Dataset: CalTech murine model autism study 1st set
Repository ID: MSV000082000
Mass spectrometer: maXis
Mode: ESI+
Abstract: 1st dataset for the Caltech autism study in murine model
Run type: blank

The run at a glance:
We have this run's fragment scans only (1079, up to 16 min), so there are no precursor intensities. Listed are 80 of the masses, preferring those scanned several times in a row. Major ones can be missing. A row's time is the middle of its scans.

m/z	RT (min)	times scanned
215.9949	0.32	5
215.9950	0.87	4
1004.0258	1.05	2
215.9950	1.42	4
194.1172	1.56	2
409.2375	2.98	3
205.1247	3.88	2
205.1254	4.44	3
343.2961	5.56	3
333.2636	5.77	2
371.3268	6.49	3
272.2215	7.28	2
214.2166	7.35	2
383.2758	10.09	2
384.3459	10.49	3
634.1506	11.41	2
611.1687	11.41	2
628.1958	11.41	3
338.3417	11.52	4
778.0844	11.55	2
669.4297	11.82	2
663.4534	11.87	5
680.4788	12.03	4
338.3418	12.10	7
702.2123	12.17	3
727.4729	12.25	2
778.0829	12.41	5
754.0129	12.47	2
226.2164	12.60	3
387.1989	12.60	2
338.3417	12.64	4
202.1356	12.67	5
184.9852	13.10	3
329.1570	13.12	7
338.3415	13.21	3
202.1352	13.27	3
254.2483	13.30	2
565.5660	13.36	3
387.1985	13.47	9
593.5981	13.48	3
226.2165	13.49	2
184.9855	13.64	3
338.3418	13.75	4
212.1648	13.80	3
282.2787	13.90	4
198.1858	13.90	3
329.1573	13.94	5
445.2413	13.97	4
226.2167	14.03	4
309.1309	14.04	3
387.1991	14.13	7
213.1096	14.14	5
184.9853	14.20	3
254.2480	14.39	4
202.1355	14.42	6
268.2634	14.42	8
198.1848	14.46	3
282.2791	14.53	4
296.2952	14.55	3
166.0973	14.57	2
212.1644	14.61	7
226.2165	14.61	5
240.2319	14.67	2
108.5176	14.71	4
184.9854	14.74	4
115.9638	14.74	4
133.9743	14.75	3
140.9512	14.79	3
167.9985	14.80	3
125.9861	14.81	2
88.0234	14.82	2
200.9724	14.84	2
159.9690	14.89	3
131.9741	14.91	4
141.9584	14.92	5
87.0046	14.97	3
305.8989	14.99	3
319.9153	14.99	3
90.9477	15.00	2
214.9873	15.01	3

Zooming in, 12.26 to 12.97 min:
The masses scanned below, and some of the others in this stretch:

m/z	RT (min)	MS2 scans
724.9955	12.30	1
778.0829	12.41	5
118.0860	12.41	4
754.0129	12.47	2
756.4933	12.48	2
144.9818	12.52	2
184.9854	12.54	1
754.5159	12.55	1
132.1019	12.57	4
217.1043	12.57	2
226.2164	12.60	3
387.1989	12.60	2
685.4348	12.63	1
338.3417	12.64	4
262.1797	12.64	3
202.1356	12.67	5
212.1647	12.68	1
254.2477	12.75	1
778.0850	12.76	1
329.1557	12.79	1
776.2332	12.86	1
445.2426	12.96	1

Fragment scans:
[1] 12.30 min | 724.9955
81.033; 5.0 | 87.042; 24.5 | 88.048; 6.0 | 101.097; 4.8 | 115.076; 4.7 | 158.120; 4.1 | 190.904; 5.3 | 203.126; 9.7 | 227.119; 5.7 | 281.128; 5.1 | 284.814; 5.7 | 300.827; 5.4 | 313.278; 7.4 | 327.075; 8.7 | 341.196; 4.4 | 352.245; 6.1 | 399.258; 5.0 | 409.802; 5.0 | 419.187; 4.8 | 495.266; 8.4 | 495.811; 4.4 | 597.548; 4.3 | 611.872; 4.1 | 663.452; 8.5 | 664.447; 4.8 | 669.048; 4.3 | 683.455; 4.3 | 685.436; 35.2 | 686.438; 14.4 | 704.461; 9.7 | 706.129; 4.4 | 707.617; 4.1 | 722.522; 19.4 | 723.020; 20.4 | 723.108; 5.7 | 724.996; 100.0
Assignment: No annotation.

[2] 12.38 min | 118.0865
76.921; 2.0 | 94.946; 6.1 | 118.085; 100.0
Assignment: Ion formula probably C5H12NO2+. A better scan would help confirm this.

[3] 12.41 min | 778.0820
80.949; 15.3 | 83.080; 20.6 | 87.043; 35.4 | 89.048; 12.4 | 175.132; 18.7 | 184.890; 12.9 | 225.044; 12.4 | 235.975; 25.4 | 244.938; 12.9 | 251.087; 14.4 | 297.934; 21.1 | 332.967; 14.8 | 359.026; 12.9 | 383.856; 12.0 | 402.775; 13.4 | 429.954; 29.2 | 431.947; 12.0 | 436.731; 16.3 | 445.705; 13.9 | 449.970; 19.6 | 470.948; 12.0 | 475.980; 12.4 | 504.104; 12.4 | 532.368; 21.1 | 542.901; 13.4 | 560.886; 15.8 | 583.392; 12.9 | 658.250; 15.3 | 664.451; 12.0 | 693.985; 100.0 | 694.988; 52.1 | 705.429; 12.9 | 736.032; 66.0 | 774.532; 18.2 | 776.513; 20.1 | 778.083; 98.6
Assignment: Precursor loses C3H6 to 736.032.

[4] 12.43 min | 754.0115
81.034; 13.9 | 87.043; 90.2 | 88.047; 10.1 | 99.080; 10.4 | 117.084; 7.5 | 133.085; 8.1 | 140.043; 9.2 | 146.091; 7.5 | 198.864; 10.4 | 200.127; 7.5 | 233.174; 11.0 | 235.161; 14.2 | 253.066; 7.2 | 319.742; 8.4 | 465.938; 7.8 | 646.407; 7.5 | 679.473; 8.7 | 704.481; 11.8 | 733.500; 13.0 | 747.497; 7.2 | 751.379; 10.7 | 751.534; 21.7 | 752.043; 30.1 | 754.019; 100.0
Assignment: No confident match or formula.

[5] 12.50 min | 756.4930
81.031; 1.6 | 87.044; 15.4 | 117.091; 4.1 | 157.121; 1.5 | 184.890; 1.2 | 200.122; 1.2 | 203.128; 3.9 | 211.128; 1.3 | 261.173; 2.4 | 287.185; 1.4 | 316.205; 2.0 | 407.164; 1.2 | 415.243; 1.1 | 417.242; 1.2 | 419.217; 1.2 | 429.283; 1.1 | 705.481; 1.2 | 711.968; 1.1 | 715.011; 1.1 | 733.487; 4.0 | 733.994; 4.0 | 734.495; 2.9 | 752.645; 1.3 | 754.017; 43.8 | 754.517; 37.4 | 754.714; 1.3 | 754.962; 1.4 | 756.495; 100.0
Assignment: No confident match or formula.

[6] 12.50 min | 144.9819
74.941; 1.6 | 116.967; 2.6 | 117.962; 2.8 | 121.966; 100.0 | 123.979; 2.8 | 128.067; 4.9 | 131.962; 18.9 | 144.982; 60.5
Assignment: Likely inorganic or metal-containing ion.

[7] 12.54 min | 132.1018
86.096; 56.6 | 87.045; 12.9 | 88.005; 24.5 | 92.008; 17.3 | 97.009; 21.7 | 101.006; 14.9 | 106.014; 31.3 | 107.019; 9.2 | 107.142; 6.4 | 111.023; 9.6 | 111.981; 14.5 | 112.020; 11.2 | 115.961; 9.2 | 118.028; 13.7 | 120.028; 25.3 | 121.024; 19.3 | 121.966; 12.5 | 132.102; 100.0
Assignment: Ion C6H14NO2+, likely [M+H]+ of C6H13NO2; structure open. Some main peaks are unassigned, so the spectrum may be mixed.

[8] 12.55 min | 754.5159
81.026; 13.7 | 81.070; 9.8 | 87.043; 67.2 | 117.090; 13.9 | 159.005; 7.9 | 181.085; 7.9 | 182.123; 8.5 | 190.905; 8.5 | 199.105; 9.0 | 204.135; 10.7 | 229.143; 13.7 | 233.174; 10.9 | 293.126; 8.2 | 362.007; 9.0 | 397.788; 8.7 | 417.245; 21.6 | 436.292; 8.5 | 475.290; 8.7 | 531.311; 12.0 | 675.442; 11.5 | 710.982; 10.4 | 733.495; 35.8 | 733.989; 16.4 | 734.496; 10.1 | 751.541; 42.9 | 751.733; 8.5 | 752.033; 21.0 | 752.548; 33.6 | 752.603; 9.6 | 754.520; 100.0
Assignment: Ion formula probably C45H73NO6P+. Another ion of the same compound would help confirm this.

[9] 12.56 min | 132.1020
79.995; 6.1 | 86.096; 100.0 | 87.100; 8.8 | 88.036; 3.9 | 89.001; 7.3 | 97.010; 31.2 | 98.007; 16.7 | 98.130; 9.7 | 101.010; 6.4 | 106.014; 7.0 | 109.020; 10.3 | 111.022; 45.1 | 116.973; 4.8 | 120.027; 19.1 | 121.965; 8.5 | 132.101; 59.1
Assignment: Tentatively Leucine, CC(C)CC(N)C(=O)O or a related isomer (C6H13NO2, [M+H]+).

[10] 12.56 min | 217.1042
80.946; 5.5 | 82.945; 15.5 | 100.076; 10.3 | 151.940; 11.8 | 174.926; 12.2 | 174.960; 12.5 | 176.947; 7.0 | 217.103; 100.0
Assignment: Likely inorganic or metal-containing ion. A better scan would help confirm this.

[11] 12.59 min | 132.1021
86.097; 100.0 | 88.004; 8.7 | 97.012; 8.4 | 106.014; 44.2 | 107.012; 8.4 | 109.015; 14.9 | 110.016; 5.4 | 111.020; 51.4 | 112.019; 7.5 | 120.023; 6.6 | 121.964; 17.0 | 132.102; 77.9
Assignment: Ion formula C6H14NO2+; adduct and structure open. A better scan would help confirm this.

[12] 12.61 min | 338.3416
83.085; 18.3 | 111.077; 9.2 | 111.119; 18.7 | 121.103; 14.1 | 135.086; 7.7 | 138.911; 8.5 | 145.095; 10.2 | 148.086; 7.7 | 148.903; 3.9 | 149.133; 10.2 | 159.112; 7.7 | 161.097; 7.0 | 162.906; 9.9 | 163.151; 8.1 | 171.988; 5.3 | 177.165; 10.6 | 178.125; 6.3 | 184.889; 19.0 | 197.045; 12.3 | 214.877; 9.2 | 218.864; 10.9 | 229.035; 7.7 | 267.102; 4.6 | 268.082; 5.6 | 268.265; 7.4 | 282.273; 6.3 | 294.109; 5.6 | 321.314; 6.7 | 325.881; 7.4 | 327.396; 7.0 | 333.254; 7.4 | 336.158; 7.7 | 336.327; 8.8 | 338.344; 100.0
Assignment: Precursor loses NH3 to 321.314.

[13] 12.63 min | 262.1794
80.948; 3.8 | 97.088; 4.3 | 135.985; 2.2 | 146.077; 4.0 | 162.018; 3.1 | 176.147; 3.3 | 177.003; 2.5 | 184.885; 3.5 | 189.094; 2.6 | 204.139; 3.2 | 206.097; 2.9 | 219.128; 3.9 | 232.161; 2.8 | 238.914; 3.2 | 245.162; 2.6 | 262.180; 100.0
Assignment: Ion formula probably C16H24NO2+.

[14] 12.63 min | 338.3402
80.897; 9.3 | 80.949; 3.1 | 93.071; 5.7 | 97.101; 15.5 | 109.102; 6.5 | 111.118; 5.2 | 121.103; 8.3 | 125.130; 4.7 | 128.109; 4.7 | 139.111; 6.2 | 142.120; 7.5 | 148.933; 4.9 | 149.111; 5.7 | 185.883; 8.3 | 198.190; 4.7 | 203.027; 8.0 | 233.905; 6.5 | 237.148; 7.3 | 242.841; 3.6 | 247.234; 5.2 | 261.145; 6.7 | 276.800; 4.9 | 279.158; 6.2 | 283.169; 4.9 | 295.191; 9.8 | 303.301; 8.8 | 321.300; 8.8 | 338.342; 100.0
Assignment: Ion formula probably C22H44NO+.

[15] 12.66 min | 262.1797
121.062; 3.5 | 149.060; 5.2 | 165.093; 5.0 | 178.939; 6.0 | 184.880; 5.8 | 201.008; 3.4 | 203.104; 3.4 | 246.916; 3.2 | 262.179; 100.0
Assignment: Ion formula probably C16H24NO2+.

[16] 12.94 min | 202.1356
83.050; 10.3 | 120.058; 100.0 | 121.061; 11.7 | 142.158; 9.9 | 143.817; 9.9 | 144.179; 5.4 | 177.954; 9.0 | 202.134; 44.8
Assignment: No annotation.

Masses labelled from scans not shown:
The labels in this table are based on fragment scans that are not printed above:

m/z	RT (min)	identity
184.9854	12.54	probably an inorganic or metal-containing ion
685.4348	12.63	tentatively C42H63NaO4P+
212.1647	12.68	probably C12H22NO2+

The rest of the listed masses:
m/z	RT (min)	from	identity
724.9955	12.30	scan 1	unknown
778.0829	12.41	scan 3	unknown
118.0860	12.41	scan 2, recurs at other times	tentatively C5H12NO2+ (perhaps background, or a peak's tail)
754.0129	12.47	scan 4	unknown
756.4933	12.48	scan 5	unknown
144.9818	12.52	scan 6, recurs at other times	probably an inorganic or metal-containing ion (perhaps background, or a peak's tail)
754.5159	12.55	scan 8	tentatively C45H73NO6P+
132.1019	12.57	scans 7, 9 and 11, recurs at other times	tentatively Leucine or an isomer, C6H13NO2 [M+H]+ (perhaps background, or a peak's tail)
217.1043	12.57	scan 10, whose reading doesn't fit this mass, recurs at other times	unknown (perhaps background, or a peak's tail)
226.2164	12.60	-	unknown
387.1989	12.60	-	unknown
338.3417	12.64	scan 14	tentatively C22H44NO+
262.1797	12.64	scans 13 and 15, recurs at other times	tentatively C16H24NO2+ (perhaps background, or a peak's tail)
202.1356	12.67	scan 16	unknown
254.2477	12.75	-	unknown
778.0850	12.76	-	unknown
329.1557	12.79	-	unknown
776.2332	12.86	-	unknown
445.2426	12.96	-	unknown